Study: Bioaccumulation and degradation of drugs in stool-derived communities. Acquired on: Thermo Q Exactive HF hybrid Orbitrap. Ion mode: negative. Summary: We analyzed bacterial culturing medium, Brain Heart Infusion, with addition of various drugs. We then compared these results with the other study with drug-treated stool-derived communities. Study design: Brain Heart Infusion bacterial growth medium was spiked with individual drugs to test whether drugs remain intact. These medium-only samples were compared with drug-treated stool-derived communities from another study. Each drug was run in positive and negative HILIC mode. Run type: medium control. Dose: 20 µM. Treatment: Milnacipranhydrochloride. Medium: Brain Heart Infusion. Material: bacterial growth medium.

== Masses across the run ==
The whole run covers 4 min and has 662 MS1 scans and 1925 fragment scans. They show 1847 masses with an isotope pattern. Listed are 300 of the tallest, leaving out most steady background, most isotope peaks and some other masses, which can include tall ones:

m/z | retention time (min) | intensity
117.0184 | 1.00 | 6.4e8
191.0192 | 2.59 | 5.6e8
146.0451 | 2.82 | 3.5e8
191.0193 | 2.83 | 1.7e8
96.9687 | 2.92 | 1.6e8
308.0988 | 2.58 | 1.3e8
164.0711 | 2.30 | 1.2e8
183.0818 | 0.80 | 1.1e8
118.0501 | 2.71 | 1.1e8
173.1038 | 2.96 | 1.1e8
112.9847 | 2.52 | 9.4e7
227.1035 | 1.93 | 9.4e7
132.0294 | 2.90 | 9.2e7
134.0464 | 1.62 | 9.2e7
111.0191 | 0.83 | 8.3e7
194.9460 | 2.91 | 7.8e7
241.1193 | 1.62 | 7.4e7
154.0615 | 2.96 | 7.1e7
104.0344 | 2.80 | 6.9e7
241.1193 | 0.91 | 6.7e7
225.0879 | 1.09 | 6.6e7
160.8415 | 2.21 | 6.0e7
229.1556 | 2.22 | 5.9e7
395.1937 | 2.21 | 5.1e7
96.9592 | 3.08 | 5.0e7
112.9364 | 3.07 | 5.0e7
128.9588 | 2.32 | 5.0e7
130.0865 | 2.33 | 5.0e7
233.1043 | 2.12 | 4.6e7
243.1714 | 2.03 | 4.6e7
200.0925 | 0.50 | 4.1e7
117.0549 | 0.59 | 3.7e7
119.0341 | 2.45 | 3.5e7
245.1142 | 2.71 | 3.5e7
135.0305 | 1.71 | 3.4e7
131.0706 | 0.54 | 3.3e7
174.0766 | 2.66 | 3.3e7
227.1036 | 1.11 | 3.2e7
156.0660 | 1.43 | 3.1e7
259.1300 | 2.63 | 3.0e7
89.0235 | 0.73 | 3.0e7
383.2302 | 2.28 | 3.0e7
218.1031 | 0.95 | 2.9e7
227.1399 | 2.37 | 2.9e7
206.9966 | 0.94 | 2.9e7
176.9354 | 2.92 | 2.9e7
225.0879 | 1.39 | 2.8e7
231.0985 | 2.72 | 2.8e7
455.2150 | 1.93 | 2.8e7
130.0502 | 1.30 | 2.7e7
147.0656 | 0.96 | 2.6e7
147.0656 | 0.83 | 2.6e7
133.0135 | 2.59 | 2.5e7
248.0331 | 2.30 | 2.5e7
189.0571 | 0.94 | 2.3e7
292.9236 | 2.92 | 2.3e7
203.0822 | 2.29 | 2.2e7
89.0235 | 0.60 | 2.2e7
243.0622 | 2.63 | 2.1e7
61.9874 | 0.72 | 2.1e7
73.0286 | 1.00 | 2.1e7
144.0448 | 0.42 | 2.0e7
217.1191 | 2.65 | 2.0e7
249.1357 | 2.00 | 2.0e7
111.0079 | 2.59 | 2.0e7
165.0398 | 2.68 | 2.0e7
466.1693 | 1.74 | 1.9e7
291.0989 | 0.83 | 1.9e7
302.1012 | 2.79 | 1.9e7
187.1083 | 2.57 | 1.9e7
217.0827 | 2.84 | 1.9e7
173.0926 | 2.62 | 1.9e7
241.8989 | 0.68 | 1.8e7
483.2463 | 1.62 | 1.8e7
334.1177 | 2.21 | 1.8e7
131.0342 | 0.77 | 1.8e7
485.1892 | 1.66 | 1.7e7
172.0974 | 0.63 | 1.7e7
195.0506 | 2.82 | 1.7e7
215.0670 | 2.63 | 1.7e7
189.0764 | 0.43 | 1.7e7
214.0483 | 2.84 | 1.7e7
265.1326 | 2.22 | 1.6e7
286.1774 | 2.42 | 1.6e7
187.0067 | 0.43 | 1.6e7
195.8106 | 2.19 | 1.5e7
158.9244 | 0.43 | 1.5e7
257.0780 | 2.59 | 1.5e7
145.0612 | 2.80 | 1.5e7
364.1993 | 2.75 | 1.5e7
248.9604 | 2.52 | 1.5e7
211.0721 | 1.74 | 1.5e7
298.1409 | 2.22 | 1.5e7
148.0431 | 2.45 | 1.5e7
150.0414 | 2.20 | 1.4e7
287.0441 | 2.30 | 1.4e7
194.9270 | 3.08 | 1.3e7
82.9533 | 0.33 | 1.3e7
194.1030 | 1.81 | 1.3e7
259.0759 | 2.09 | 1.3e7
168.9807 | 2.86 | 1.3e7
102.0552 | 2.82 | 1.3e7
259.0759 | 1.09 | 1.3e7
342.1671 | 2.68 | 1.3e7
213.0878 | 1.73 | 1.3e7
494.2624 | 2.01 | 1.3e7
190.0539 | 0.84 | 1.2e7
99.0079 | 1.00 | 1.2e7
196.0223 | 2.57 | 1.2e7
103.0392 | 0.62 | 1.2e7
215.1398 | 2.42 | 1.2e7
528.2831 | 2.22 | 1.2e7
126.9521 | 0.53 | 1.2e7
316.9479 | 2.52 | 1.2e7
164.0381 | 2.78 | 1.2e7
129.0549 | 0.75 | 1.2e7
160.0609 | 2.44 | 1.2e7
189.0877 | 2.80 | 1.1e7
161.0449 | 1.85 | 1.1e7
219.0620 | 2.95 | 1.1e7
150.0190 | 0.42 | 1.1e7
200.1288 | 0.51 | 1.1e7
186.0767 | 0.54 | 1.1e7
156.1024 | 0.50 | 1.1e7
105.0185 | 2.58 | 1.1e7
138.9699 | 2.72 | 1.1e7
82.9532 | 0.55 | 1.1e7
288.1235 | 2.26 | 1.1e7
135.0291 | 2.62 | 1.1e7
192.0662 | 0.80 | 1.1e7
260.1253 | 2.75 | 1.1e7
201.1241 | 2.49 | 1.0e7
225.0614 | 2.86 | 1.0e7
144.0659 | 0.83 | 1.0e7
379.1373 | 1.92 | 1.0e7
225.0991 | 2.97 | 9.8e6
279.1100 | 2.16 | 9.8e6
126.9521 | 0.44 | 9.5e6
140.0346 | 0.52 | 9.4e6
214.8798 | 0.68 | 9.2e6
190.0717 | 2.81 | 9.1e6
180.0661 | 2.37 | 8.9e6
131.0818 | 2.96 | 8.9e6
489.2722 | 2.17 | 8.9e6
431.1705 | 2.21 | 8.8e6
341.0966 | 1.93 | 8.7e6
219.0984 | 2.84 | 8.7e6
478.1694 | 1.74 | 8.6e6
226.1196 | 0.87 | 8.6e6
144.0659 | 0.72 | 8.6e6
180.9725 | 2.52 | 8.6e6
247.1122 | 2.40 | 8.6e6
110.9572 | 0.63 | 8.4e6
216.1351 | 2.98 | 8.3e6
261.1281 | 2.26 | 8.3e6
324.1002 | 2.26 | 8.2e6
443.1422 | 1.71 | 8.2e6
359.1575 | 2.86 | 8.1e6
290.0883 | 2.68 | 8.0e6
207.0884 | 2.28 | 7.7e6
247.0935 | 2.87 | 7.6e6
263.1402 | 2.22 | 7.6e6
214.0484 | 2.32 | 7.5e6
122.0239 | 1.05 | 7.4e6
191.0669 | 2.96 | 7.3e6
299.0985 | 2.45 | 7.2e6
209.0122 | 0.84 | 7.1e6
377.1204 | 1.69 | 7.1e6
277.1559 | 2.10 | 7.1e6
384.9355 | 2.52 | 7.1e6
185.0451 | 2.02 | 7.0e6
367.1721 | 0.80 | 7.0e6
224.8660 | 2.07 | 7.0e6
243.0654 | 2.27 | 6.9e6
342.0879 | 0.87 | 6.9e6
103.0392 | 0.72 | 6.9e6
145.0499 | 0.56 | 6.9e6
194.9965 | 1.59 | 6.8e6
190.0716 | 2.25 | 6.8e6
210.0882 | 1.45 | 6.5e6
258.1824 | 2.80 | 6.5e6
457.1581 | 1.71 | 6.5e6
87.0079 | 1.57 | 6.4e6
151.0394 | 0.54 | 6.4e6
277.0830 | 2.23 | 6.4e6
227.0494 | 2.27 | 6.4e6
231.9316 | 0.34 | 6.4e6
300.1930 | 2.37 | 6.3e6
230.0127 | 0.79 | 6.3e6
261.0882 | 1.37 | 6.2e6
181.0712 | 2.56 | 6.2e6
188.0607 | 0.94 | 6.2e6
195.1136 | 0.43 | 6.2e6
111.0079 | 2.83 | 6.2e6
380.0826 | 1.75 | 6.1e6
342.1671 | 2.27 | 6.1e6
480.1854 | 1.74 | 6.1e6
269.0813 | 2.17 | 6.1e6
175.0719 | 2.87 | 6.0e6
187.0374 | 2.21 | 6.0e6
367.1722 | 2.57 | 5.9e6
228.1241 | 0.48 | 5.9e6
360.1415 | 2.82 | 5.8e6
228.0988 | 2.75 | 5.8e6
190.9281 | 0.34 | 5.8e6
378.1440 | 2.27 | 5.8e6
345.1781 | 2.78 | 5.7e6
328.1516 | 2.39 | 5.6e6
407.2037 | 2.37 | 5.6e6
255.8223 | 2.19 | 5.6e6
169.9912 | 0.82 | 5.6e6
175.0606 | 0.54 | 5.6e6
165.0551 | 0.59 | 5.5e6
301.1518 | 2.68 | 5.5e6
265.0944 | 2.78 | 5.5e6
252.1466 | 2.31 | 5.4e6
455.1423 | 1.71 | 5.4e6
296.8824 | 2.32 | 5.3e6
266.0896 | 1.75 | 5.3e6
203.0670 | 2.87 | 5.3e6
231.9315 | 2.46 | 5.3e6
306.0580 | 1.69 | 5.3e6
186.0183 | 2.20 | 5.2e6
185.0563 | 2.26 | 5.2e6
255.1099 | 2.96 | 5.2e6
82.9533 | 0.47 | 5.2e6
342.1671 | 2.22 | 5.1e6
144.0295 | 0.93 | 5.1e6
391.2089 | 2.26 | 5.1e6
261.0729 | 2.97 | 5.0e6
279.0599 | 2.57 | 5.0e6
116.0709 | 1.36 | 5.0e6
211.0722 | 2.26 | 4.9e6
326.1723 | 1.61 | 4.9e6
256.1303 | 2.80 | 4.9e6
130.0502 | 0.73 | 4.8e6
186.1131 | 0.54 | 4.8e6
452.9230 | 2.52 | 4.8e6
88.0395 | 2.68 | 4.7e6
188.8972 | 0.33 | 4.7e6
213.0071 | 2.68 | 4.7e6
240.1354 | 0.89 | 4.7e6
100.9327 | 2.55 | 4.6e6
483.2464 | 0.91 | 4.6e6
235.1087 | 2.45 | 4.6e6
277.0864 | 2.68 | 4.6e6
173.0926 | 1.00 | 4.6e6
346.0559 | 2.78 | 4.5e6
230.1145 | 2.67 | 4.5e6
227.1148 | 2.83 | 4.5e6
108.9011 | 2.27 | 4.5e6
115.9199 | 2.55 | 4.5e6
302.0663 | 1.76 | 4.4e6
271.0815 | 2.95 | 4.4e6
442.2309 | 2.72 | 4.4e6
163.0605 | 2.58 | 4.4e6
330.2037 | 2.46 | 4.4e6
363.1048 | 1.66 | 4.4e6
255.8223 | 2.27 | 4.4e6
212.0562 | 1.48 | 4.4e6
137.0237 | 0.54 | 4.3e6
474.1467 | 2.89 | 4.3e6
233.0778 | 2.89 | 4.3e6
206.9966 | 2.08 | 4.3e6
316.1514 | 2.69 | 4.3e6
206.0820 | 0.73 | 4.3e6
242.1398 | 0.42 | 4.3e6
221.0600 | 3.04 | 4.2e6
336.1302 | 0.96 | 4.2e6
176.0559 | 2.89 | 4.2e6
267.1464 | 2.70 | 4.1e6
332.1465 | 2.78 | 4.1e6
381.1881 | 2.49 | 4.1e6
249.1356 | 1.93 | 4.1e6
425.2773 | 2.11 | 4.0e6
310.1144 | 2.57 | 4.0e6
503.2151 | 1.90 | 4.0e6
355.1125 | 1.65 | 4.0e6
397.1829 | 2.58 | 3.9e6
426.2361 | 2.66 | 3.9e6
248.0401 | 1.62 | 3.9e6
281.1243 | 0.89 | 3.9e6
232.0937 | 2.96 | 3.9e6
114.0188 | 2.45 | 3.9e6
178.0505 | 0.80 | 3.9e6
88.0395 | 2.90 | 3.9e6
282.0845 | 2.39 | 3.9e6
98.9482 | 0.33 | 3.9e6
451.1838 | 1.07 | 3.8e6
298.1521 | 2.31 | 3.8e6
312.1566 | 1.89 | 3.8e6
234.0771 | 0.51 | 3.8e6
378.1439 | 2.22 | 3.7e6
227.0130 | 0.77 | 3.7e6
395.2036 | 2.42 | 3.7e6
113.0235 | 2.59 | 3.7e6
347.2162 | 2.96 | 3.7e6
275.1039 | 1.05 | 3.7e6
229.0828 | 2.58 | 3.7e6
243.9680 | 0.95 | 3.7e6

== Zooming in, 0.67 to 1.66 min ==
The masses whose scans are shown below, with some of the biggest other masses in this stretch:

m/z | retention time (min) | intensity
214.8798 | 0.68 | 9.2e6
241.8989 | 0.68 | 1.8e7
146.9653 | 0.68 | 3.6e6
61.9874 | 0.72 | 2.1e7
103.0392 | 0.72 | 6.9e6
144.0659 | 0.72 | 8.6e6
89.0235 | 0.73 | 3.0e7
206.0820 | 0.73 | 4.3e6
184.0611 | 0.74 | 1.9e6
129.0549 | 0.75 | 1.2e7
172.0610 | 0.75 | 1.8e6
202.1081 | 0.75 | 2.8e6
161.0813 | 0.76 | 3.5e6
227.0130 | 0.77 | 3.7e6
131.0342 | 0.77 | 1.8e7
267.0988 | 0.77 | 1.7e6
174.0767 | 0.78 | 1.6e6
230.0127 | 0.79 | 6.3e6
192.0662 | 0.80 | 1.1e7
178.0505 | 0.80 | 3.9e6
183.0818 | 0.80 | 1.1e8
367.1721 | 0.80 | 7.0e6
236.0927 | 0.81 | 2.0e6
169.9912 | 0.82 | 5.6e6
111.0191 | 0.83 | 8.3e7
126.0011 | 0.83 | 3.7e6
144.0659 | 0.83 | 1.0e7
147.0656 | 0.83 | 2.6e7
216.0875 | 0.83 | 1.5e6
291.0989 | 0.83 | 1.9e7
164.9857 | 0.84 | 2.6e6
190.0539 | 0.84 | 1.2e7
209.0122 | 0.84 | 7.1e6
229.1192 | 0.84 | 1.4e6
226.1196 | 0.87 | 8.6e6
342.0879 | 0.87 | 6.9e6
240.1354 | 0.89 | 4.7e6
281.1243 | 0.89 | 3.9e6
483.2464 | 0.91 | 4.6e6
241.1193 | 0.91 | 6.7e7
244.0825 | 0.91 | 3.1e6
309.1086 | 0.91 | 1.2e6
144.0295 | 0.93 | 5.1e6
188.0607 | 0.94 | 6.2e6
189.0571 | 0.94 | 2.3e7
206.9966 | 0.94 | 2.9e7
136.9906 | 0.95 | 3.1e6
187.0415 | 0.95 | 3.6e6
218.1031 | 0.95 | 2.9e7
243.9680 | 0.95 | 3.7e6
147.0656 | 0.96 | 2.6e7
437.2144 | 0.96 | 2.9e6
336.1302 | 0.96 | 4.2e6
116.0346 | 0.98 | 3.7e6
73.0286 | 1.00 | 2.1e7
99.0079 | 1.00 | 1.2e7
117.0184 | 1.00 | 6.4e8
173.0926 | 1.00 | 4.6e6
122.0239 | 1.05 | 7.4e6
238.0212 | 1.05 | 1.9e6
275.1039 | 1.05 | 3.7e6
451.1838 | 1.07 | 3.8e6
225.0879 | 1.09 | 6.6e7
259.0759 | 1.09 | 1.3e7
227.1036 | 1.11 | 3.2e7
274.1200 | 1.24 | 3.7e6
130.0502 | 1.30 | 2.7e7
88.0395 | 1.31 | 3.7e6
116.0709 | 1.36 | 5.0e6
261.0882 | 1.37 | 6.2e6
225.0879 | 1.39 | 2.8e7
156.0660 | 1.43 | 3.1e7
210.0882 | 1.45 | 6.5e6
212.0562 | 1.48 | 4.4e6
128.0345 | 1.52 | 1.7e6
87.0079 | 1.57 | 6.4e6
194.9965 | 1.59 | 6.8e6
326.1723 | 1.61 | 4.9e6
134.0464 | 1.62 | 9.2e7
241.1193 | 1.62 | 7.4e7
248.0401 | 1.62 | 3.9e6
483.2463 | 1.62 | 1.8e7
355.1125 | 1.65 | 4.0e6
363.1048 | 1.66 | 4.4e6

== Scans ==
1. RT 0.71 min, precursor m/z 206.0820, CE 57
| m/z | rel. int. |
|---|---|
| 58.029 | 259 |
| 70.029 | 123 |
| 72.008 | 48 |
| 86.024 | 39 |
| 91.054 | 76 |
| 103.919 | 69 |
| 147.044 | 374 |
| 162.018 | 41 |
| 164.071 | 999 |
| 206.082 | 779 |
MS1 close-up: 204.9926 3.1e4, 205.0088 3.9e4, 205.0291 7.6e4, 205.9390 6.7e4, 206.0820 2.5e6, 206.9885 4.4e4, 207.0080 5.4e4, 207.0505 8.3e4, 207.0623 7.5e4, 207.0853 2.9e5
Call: Neutral formula C11H13NO3 ([M-H]-); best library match N-acetylphenylalanine, SMILES O=C(O)C(Cc1ccccc1)NC(C)=O.
Assigned peaks:
- 58.029 C2H4NO-
- 70.029 C3H4NO-
- 72.008 C2H2NO2-
- 91.054 C7H7-
- 147.044 C9H7O2- loss of C2H5NO
- 164.071 C9H10NO2- loss of C2H2O
- 206.082 precursor

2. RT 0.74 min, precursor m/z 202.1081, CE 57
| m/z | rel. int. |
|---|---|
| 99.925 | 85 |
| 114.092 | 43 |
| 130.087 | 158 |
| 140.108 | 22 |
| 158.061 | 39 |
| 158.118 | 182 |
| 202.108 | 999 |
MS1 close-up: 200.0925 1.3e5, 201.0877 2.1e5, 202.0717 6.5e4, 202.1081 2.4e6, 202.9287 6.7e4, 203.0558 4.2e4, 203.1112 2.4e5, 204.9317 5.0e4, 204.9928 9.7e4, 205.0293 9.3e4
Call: Ion C9H16NO4-, likely [M-H]- of C9H17NO4; structure open. Likely class: Carboxylic acids and derivatives.
Assigned peaks:
- 114.092 C6H12NO- loss of C3H4O3
- 130.087 C6H12NO2- loss of C3H4O2
- 140.108 C8H14NO- loss of CH2O3
- 158.118 C8H16NO2- loss of CO2
- 202.108 precursor

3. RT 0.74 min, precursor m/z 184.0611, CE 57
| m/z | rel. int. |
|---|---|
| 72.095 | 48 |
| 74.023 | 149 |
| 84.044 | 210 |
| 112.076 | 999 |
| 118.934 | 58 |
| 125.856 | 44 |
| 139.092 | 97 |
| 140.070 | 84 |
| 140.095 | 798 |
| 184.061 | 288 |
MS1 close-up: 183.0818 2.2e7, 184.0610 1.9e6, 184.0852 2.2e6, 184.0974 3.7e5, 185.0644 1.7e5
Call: Composition C8H10NO4-; not identified further. Likely class: Carboxylic acids and derivatives.
Assigned peaks:
- 74.023 C2H4NO2-
- 84.044 C4H6NO-
- 112.076 C6H10NO- loss of C2O3
- 140.070 C7H10NO2- loss of CO2
- 184.061 precursor

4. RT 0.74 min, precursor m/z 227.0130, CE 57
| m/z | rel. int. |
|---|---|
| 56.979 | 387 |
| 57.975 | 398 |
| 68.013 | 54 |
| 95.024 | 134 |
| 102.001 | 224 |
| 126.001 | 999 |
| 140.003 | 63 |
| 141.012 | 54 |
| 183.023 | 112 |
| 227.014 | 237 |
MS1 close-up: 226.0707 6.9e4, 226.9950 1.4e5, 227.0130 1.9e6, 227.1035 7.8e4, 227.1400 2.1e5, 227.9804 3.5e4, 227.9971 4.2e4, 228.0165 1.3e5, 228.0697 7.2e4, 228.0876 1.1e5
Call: Ion C8H7N2O4S-, likely [M-H]- of C8H8N2O4S; structure open.
Assigned peaks:
- 56.979 C2HS-
- 57.975 CNS-
- 68.013 C3H2NO-
- 95.024 C4H3N2O-
- 102.001 C3H4NOS-
- 126.001 C5H4NOS-
- 141.012 C5H5N2OS- loss of C3H2O3
- 183.023 C7H7N2O2S- loss of CO2
- 227.014 precursor

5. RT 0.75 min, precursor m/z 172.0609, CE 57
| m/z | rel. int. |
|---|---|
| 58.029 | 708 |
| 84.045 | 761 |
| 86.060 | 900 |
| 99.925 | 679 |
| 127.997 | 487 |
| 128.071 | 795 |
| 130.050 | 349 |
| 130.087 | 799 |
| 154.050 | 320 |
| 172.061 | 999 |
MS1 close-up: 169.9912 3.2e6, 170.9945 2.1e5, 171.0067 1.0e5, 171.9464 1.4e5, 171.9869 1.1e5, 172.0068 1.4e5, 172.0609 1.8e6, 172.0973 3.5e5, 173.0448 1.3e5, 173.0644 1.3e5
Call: Composition C7H10NO4-; not identified further.
Assigned peaks:
- 58.029 C2H4NO-
- 84.045 C4H6NO- loss of C3H4O3
- 86.060 C4H8NO- loss of C3H2O3
- 127.997 C4H2NO4- loss of C3H8
- 128.071 C6H10NO2- loss of CO2
- 130.050 C5H8NO3- loss of C2H2O
- 154.050 C7H8NO3- loss of H2O
- 172.061 precursor

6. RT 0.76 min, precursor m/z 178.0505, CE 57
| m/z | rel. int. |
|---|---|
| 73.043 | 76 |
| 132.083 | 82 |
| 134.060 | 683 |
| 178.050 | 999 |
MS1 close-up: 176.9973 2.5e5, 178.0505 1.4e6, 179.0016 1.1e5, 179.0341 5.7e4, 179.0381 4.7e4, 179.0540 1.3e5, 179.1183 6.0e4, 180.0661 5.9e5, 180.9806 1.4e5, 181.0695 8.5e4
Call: Ion C9H8NO3-, likely [M-H]- of C9H9NO3; structure open.
Chance of each structure for C9H9NO3 [M-H]-:
- 0.36 4-Acetamidobenzoic acid, CC(=O)Nc1ccc(C(=O)O)cc1
- 0.04 Hippuric acid, O=C(O)CNC(=O)c1ccccc1
- 0.60 none of these
Assigned peaks:
- 134.060 C8H8NO- loss of CO2
- 178.050 precursor

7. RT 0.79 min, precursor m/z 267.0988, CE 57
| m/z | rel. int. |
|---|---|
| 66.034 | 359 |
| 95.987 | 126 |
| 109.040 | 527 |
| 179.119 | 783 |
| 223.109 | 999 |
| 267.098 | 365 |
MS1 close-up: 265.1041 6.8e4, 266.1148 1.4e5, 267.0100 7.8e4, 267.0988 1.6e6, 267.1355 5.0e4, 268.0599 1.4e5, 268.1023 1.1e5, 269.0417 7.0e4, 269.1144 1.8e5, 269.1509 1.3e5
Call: Composition C12H15N2O5-; not identified further. Likely class: Carboxylic acids and derivatives.
Assigned peaks:
- 66.034 C4H4N-
- 109.040 C5H5N2O-
- 179.119 C10H15N2O- loss of C2O4
- 223.109 C11H15N2O3- loss of CO2
- 267.098 precursor

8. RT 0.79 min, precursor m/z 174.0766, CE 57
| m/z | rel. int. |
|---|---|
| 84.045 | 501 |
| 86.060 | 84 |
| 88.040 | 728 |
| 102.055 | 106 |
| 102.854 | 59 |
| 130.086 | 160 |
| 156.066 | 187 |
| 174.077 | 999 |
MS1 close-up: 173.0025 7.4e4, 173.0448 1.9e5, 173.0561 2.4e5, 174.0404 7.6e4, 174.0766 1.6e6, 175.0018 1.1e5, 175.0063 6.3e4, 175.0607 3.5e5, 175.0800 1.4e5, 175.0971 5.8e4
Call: Composition C7H12NO4-; not identified further. Likely class: Carboxylic acids and derivatives.
Assigned peaks:
- 84.045 C4H6NO- loss of C3H6O3
- 86.060 C4H8NO- loss of C3H4O3
- 88.040 C3H6NO2- loss of C4H6O2
- 102.055 C4H8NO2- loss of C3H4O2
- 130.086 C6H12NO2- loss of CO2
- 156.066 C7H10NO3- loss of H2O
- 174.077 precursor

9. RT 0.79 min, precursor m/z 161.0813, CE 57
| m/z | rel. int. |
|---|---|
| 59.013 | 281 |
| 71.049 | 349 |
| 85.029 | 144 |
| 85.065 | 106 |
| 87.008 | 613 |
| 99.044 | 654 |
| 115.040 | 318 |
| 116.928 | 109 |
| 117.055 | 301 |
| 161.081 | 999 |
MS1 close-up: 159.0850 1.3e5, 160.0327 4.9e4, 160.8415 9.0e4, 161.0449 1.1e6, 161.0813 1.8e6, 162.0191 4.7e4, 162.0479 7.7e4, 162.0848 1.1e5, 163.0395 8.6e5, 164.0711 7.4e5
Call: Composition C7H13O4-; not identified further.
Assigned peaks:
- 59.013 C2H3O2-
- 71.049 C4H7O- loss of C3H6O3
- 85.029 C4H5O2- loss of C3H8O2
- 85.065 C5H9O- loss of C2H4O3
- 87.008 C3H3O3- loss of C4H10O
- 99.044 C5H7O2- loss of C2H6O2
- 115.040 C5H7O3- loss of C2H6O
- 117.055 C5H9O3- loss of C2H4O
- 161.081 precursor

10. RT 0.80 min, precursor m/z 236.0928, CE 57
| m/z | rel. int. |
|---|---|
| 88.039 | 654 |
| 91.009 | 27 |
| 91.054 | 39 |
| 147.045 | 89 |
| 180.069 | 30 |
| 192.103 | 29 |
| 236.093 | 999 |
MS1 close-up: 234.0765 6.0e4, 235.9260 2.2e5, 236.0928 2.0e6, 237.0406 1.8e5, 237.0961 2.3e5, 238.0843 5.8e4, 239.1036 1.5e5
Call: Ion C12H14NO4-, likely [M-H]- of C12H15NO4; structure open. Likely class: Carboxylic acids and derivatives.
Chance of each structure for C12H15NO4 [M-H]-:
- 0.13 1-carboxyethylphenylalanine, CC(NC(Cc1ccccc1)C(=O)O)C(=O)O
- 0.04 2-[(2-methoxyacetyl)amino]-3-phenylpropanoic acid, COCC(=O)NC(Cc1ccccc1)C(=O)O
- 0.83 none of these
Assigned peaks:
- 88.039 C3H6NO2-
- 91.054 C7H7-
- 147.045 C9H7O2- loss of C3H7NO2
- 192.103 C11H14NO2- loss of CO2
- 236.093 precursor

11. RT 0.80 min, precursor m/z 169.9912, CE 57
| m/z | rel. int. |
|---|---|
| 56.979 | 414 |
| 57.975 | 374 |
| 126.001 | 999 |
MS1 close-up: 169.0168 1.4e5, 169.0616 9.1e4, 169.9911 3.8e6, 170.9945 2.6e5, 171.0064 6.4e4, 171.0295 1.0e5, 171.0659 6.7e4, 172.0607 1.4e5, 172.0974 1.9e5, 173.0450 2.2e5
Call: Ion C6H4NO3S-, likely [M-H]- of C6H5NO3S; structure open.
Chance of each structure for C6H5NO3S [M-H]-:
- 0.23 2-acetyl-1,3-thiazole-4-carboxylic acid, CC(=O)c1nc(C(=O)O)cs1
- 0.04 5-acetyl-1,3-thiazole-2-carboxylic acid, CC(=O)c1cnc(C(=O)O)s1
- 0.03 2-acetyl-1,3-thiazole-5-carboxylic acid, CC(=O)c1ncc(C(=O)O)s1
- 0.70 none of these
Assigned peaks:
- 56.979 C2HS-
- 57.975 CNS-
- 126.001 C5H4NOS- loss of CO2

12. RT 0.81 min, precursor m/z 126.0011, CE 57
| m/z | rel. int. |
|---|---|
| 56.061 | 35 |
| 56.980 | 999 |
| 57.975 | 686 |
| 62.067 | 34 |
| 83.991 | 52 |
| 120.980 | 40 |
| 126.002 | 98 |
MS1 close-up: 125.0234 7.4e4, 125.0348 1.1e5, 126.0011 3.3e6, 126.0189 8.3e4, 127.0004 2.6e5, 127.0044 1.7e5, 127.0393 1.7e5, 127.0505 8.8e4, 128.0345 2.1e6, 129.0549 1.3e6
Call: Appears at about the same time as scan 11, whose fragments include this mass, so it may be a piece broken off in the ion source. Going by this scan only: Composition C5H4NOS-; not identified further.
Assigned peaks:
- 56.980 C2HS- loss of C3H3NO
- 57.975 CNS- loss of C4H4O
- 83.991 C3H2NS- loss of C2H2O
- 126.002 precursor

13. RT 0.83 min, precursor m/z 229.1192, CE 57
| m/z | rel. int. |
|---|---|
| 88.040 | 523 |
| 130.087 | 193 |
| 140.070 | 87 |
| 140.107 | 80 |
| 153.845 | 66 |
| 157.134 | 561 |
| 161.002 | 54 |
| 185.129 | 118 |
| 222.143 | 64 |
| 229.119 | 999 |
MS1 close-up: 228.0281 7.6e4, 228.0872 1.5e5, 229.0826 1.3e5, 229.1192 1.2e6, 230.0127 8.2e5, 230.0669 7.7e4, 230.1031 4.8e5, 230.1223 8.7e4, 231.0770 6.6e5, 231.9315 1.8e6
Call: Ion C10H17N2O4-, likely [M-H]- of C10H18N2O4; structure open.
Assigned peaks:
- 88.040 C3H6NO2-
- 130.087 C6H12NO2- loss of C4H5NO2
- 140.070 C7H10NO2- loss of C3H7NO2
- 140.107 C8H14NO- loss of C2H3NO3
- 157.134 C8H17N2O- loss of C2O3
- 185.129 C9H17N2O2- loss of CO2
- 229.119 precursor

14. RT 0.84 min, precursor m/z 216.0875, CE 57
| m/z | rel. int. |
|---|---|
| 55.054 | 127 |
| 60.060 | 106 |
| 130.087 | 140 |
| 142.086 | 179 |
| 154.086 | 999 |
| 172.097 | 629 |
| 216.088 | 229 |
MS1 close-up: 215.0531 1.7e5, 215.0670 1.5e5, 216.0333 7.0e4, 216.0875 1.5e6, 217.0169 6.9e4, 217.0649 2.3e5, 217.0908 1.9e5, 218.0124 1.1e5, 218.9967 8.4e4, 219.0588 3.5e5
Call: Ion C9H14NO5-, likely [M-H]- of C9H15NO5; structure open.
Assigned peaks:
- 55.054 C4H7-
- 130.087 C6H12NO2- loss of C3H2O3
- 142.086 C7H12NO2- loss of C2H2O3
- 154.086 C8H12NO2- loss of CH2O3
- 172.097 C8H14NO3- loss of CO2
- 216.088 precursor

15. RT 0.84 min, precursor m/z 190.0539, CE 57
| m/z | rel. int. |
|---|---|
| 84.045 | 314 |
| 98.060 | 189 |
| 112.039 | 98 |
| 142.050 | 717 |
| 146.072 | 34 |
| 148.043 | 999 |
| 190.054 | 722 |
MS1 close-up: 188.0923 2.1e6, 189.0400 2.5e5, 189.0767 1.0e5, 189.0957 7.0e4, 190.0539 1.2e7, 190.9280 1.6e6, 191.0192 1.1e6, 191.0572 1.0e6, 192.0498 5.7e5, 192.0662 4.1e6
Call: Neutral formula C7H13NO3S ([M-H]-); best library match N-acetyl-dl-methionine, SMILES CSCCC(N=C(C)O)C(=O)O. Belongs to Organic acids and derivatives / Carboxylic acids and derivatives.
Assigned peaks:
- 84.045 C4H6NO-
- 98.060 C5H8NO- loss of C2H4O2S
- 112.039 C5H6NO2- loss of C2H6OS
- 142.050 C6H8NO3- loss of CH4S
- 148.043 C5H10NO2S- loss of C2H2O
- 190.054 precursor

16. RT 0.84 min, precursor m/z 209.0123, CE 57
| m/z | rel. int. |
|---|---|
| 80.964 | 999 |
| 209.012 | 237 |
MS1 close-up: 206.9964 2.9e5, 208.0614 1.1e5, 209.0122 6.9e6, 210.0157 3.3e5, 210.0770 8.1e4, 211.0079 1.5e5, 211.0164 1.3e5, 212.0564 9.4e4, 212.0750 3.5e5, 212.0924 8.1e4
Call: Ion C6H9O6S-, likely [M-H]- of C6H10O6S; structure open.
Assigned peaks:
- 80.964 HO3S-
- 209.012 precursor

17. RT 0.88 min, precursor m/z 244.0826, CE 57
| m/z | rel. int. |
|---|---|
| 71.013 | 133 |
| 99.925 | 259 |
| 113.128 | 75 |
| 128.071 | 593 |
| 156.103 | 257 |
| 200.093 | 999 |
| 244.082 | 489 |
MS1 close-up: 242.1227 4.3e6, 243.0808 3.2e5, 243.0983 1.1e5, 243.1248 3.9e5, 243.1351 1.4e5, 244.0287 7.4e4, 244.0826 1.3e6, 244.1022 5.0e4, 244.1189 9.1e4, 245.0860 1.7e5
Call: Best ion formula, uncertain: C10H14NO6-.
Assigned peaks:
- 71.013 C3H3O2-
- 128.071 C6H10NO2-
- 156.103 C8H14NO2- loss of C2O4
- 200.093 C9H14NO4- loss of CO2
- 244.082 precursor

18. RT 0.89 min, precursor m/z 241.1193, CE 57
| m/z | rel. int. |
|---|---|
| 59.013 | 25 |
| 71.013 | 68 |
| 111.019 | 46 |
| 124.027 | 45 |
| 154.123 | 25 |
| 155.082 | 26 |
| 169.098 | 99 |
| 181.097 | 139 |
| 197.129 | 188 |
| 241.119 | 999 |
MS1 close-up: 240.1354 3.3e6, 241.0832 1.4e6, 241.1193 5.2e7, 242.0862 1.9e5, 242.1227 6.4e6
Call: Composition C11H17N2O4-; not identified further.
Assigned peaks:
- 59.013 C2H3O2-
- 71.013 C3H3O2-
- 111.019 C4H3N2O2-
- 154.123 C9H16NO- loss of C2HNO3
- 155.082 C7H11N2O2- loss of C4H6O2
- 169.098 C8H13N2O2- loss of C3H4O2
- 181.097 C9H13N2O2- loss of C2H4O2
- 197.129 C10H17N2O2- loss of CO2
- 241.119 precursor

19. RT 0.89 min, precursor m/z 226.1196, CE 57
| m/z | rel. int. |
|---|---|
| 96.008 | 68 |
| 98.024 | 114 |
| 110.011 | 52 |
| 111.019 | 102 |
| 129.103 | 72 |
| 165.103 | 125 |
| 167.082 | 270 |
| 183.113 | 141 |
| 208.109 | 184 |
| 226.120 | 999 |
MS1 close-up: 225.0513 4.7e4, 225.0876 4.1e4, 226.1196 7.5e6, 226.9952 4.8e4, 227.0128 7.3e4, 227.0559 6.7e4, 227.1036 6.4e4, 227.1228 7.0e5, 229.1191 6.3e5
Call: Ion C10H16N3O3-, likely [M-H]- of C10H17N3O3; structure open. Likely class: Carboxylic acids and derivatives.
Chance of each structure for C10H17N3O3 [M-H]-:
- 0.44 CC(C)CC1NC(=O)C(CC(N)=O)NC1=O
- 0.21 Cordycedipeptide A, CCC(C)C1NC(=O)C(CC(N)=O)NC1=O
- 0.35 none of these
Assigned peaks:
- 96.008 C4H2NO2-
- 98.024 C4H4NO2-
- 111.019 C4H3N2O2-
- 129.103 C6H13N2O- loss of C4H3NO2
- 165.103 C9H13N2O- loss of CH3NO2
- 167.082 C8H11N2O2- loss of C2H5NO
- 183.113 C9H15N2O2- loss of HNCO
- 208.109 C10H14N3O2- loss of H2O
- 226.120 precursor

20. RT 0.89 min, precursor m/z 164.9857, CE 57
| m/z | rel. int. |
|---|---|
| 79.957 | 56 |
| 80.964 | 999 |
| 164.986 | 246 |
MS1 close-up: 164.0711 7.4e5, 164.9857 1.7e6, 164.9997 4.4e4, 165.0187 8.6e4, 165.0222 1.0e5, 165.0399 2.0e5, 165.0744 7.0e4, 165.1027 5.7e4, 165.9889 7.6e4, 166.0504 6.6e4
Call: Ion C4H5O5S-, likely [M-H]- of C4H6O5S; structure open.
Chance of each structure for C4H6O5S [M-H]-:
- 0.20 5-oxooxolane-3-sulfonic acid, O=C1CC(S(=O)(=O)O)CO1
- 0.10 5-oxooxolane-2-sulfonic acid, O=C1CCC(S(=O)(=O)O)O1
- 0.04 2-oxooxolane-3-sulfonic acid, O=C1OCCC1S(=O)(=O)O
- 0.66 none of these
Assigned peaks:
- 80.964 HO3S- loss of C4H4O2
- 164.986 precursor

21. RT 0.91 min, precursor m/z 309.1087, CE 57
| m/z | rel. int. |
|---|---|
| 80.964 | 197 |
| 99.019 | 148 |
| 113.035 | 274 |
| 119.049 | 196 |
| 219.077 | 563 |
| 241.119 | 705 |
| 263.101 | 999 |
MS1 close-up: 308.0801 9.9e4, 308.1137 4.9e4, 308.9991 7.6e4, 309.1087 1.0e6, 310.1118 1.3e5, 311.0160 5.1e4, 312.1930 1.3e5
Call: Composition C14H17N2O6-; not identified further.
Assigned peaks:
- 99.019 C3H3N2O2-
- 113.035 C4H5N2O2-
- 119.049 C8H7O-
- 219.077 C11H11N2O3- loss of C3H6O3
- 263.101 C13H15N2O4- loss of CH2O2

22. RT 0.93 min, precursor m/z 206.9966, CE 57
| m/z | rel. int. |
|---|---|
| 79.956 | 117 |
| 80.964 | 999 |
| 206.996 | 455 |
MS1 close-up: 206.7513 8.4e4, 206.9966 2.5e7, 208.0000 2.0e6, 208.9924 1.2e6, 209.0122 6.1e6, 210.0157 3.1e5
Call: Ion C6H7O6S-, likely [M-H]- of C6H8O6S; structure open.
Chance of each structure for C6H8O6S [M-H]-:
- 0.31 hydroxy-[5-(hydroxymethyl)furan-2-yl]methanesulfonic acid, O=S(=O)(O)C(O)c1ccc(CO)o1
- 0.05 2-(2,5-dioxooxolan-3-yl)ethanesulfonic acid, O=C1CC(CCS(=O)(=O)O)C(=O)O1
- 0.05 (4-methyl-2,5-dioxooxolan-3-yl)methanesulfonic acid, CC1C(=O)OC(=O)C1CS(=O)(=O)O
- 0.03 4.5-Dimethyl-3-hydroxy-2,5-dihydrofuran-2-one sulfate, CC1=C(OS(=O)(=O)O)C(=O)OC1C
- 0.56 none of these
Assigned peaks:
- 80.964 HO3S-
- 206.996 precursor

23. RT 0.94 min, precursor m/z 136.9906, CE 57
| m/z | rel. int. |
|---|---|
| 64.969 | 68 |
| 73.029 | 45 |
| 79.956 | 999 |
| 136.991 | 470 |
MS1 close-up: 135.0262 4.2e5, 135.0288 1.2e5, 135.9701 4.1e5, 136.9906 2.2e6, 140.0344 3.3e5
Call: Ion C3H5O4S-, likely [M-H]- of C3H6O4S; structure open.
Chance of each structure for C3H6O4S [M-H]-:
- 0.12 2-oxopropane-1-sulfonic acid, CC(=O)CS(=O)(=O)O
- 0.04 oxiran-2-ylmethanesulfonic acid, O=S(=O)(O)CC1CO1
- 0.84 none of these
Assigned peaks:
- 64.969 HO2S- loss of C3H4O2
- 73.029 C3H5O2- loss of O2S
- 136.991 precursor

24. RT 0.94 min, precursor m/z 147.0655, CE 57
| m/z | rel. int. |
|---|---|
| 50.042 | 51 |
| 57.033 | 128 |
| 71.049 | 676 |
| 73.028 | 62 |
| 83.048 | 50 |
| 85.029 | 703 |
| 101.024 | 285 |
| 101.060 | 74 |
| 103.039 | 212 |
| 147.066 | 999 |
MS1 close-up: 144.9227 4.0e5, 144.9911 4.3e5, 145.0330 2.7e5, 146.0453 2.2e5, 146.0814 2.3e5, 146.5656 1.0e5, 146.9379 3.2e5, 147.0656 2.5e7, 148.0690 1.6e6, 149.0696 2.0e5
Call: Composition C6H11O4-; not identified further.
Assigned peaks:
- 57.033 C3H5O- loss of C3H6O3
- 71.049 C4H7O- loss of C2H4O3
- 73.028 C3H5O2- loss of C3H6O2
- 83.048 C5H7O- loss of CH2O2 + H2O
- 85.029 C4H5O2- loss of C2H6O2
- 101.024 C4H5O3- loss of C2H6O
- 101.060 C5H9O2- loss of CH2O2
- 103.039 C4H7O3- loss of C2H4O
- 147.066 precursor

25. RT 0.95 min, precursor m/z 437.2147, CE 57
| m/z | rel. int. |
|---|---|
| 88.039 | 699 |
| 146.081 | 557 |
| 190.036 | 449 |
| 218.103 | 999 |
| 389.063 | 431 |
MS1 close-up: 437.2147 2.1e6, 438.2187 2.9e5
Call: Composition C18H33N2O10-; not identified further. Likely class: Organooxygen compounds. This ion alone may not settle the call.
Assigned peaks:
- 88.039 C3H6NO2-
- 146.081 C6H12NO3-
- 190.036 C6H8NO6-
- 218.103 C9H16NO5-

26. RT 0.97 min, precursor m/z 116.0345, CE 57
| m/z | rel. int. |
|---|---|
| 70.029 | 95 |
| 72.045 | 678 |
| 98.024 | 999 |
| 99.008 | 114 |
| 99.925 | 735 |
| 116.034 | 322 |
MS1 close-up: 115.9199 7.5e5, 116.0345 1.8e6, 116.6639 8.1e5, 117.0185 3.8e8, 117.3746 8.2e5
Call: Composition C4H6NO3-; not identified further. Likely class: Fatty Acyls.
Assigned peaks:
- 70.029 C3H4NO- loss of CH2O2
- 72.045 C3H6NO- loss of CO2
- 98.024 C4H4NO2- loss of H2O
- 99.008 C4H3O3- loss of NH3
- 116.034 precursor

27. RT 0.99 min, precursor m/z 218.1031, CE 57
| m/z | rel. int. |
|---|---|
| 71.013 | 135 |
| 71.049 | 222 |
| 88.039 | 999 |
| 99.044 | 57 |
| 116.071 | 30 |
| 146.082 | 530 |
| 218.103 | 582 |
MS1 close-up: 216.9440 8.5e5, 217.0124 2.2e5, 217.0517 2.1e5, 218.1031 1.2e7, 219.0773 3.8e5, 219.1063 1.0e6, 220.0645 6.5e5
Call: Putatively pantothenic acid (C9H17NO5, [M-H]-): CC(C)(CO)C(O)C(=O)NCCC(=O)O. (Organic oxygen compounds > Organooxygen compounds).
Assigned peaks:
- 71.013 C3H3O2-
- 71.049 C4H7O-
- 88.039 C3H6NO2-
- 99.044 C5H7O2-
- 116.071 C5H10NO2-
- 146.082 C6H12NO3- loss of C3H4O2
- 218.103 precursor

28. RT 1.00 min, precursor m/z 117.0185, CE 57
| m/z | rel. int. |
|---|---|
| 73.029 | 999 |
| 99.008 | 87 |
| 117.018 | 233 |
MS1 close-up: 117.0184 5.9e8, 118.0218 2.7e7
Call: Ion C4H5O4-, likely [M-H]- of C4H6O4; structure open.
Chance of each structure for C4H6O4 [M-H]-:
- 0.48 Succinic acid, O=C(O)CCC(=O)O
- 0.04 Methylmalonic acid, CC(C(=O)O)C(=O)O
- 0.48 none of these
Assigned peaks:
- 73.029 C3H5O2- loss of CO2
- 99.008 C4H3O3- loss of H2O
- 117.018 precursor

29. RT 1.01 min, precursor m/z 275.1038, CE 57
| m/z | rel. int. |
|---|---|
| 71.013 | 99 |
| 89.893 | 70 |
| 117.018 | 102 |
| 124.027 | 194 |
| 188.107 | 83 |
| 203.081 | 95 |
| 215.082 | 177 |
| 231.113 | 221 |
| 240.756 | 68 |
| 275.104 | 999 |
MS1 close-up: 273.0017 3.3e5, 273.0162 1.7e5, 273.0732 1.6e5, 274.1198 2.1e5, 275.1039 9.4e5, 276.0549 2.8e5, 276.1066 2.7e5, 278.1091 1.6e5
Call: Composition C14H15N2O4-; not identified further.
Assigned peaks:
- 71.013 C3H3O2-
- 117.018 C4H5O4-
- 188.107 C12H14NO- loss of C2HNO3
- 203.081 C11H11N2O2- loss of C3H4O2
- 215.082 C12H11N2O2- loss of C2H4O2
- 231.113 C13H15N2O2- loss of CO2
- 275.104 precursor

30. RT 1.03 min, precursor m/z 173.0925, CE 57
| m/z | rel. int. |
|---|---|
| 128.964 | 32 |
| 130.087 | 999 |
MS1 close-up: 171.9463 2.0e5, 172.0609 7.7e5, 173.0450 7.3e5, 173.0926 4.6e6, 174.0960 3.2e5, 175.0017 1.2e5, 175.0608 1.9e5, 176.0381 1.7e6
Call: Ion C7H13N2O3-, likely [M-H]- of C7H14N2O3; structure open. Likely class: Carboxylic acids and derivatives.
Chance of each structure for C7H14N2O3 [M-H]-:
- 0.19 CC(C)CC(NC(N)=O)C(=O)O
- 0.15 2-(carbamoylamino)-3-methylpentanoic acid, CCC(C)C(NC(N)=O)C(=O)O
- 0.66 none of these
Assigned peaks:
- 130.087 C6H12NO2- loss of HNCO

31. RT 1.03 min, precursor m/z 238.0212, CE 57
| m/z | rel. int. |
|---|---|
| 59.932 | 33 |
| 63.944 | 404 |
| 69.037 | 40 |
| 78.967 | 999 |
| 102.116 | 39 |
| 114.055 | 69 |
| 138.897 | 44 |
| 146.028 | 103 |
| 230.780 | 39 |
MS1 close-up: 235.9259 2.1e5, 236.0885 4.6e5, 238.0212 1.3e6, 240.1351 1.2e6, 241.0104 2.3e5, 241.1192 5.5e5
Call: Ion C7H12NO4S2-, likely [M-H]- of C7H13NO4S2; structure open. Likely class: Carboxylic acids and derivatives.
Chance of each structure for C7H13NO4S2 [M-H]-:
- 0.08 CSSCC(NC(=O)C(C)O)C(=O)O (in silico)
- 0.07 CSSCC(NC(C)C(=O)O)C(=O)O (in silico)
- 0.85 none of these
Assigned peaks:
- 78.967 CH3S2-
- 114.055 C5H8NO2-
- 146.028 C5H8NO2S- loss of C2H4O2S

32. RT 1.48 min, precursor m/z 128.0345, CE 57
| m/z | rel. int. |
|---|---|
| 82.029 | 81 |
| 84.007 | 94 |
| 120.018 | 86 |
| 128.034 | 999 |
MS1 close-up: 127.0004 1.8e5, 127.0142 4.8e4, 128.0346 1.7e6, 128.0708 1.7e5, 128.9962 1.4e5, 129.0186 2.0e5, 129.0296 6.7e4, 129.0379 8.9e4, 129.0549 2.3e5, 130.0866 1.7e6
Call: Composition C5H6NO3-; not identified further.
Assigned peaks:
- 82.029 C4H4NO- loss of CH2O2
- 84.007 C3H2NO2- loss of C2H4O
- 128.034 precursor

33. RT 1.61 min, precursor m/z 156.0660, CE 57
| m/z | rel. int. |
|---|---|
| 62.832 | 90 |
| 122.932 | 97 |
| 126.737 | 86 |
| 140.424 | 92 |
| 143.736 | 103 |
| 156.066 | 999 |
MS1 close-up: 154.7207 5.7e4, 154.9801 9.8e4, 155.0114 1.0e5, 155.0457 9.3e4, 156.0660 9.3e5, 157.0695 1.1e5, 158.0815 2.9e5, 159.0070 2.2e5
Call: Best ion formula, uncertain: C7H10NO3-. A better scan would help confirm this.

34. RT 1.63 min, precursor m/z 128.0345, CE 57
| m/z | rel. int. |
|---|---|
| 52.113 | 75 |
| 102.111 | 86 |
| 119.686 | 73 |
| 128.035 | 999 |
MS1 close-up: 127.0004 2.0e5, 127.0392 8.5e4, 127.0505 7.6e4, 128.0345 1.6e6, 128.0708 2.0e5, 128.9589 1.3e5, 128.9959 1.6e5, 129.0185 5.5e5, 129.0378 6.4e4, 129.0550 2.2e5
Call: Best ion formula, uncertain: C5H6NO3-. A better scan would help confirm this.

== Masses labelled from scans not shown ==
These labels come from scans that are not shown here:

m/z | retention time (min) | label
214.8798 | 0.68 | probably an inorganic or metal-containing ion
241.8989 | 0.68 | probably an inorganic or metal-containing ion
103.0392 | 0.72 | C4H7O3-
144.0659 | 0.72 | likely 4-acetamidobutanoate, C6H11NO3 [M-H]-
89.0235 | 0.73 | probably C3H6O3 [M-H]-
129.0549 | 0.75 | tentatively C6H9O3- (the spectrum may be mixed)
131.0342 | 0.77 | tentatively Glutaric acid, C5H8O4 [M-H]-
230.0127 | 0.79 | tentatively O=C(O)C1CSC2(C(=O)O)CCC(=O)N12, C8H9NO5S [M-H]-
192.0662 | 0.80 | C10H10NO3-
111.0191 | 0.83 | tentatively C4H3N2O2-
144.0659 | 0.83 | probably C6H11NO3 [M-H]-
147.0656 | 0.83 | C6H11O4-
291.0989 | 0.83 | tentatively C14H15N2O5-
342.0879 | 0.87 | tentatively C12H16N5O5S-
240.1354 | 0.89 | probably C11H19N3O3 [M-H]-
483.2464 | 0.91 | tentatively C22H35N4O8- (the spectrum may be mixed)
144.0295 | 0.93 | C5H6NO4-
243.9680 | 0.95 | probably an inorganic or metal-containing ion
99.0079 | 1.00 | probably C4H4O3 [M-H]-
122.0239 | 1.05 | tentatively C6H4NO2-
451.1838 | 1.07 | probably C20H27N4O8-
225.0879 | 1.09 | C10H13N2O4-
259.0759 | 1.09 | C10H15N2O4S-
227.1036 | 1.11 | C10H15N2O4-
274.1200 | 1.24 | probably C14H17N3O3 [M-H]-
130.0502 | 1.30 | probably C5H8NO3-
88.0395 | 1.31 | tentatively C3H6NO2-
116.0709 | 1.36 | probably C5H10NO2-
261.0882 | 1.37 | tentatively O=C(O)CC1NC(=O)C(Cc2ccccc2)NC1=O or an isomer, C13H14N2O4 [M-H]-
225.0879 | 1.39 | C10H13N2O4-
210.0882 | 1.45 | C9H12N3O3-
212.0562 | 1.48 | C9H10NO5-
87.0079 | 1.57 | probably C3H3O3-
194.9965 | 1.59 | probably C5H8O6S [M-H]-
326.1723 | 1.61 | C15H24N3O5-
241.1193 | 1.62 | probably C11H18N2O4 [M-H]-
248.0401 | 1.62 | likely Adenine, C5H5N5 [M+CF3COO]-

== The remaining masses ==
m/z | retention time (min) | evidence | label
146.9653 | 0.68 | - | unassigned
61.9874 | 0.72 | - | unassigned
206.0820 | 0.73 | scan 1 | putatively N-acetylphenylalanine, C11H13NO3 [M-H]-
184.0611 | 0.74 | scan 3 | C8H10NO4-
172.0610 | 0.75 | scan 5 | C7H10NO4-
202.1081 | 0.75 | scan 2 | probably C9H17NO4 [M-H]-
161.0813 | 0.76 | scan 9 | C7H13O4-
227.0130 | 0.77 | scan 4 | probably C8H8N2O4S [M-H]-
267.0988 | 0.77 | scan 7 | C12H15N2O5-
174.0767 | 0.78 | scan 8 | C7H12NO4-
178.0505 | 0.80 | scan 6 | probably C9H9NO3 [M-H]-
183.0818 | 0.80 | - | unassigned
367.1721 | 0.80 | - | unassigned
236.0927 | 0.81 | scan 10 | probably C12H15NO4 [M-H]-
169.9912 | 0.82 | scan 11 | probably C6H5NO3S [M-H]-
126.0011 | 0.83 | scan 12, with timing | C5H4NOS-, probably an in-source fragment of the molecule that gives 169.9912 (C6H5NO3S)
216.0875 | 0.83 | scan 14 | probably C9H15NO5 [M-H]-
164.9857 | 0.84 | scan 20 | probably C4H6O5S [M-H]-
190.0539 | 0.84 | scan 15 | putatively N-acetyl-dl-methionine, C7H13NO3S [M-H]-
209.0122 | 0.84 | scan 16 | probably C6H10O6S [M-H]-
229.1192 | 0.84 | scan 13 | probably C10H18N2O4 [M-H]-
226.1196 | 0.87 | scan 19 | probably C10H17N3O3 [M-H]-
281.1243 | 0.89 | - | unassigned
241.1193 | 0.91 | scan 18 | C11H17N2O4-
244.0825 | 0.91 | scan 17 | tentatively C10H14NO6-
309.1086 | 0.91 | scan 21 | C14H17N2O6-
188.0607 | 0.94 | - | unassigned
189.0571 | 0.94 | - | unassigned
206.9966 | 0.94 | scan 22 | probably C6H8O6S [M-H]-
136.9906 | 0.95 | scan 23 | probably C3H6O4S [M-H]-
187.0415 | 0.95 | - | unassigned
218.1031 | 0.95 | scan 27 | putatively pantothenic acid, C9H17NO5 [M-H]-
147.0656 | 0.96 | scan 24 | C6H11O4-
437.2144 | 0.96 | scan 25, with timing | probably [2M-H]- of the molecule that gives 218.1031 (putatively pantothenic acid)
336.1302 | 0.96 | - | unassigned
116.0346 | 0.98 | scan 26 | C4H6NO3-
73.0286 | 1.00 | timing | probably an in-source fragment of the molecule that gives 117.0184 (C4H6O4)
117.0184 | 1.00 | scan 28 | probably C4H6O4 [M-H]-
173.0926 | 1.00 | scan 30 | probably C7H14N2O3 [M-H]-
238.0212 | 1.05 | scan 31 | probably C7H13NO4S2 [M-H]-
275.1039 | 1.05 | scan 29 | C14H15N2O4-
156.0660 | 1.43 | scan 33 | tentatively C7H10NO3-
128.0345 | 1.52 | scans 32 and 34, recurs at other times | C5H6NO3- (perhaps background, or a peak's tail)
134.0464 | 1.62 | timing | probably [M-H]- of the molecule that gives 248.0401 (likely Adenine)
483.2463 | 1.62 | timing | probably [2M-H]- of the molecule that gives 241.1193 (C11H18N2O4)
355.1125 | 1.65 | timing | probably [M+CF3COO]- of the molecule that gives 241.1193 (C11H18N2O4)
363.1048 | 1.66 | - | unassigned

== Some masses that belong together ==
- At 0.82 min, 2 masses probably come from one molecule, C6H5NO3S: 169.9912 [M-H]- and 126.0011 fragment.
- At 0.95 min, 2 masses probably come from one molecule, putatively pantothenic acid (C9H17NO5): 218.1031 [M-H]- and 437.2144 [2M-H]-.
- At 1.00 min, 2 masses probably come from one molecule, C4H6O4: 117.0184 [M-H]- and 73.0286 fragment.
- At 1.62 min, 2 masses probably come from one molecule, likely Adenine (C5H5N5): 248.0401 [M+CF3COO]- and 134.0464 [M-H]-.
- At 1.62 min, 3 masses probably come from one molecule, C11H18N2O4: 241.1193 [M-H]-, 355.1125 [M+CF3COO]- and 483.2463 [2M-H]-.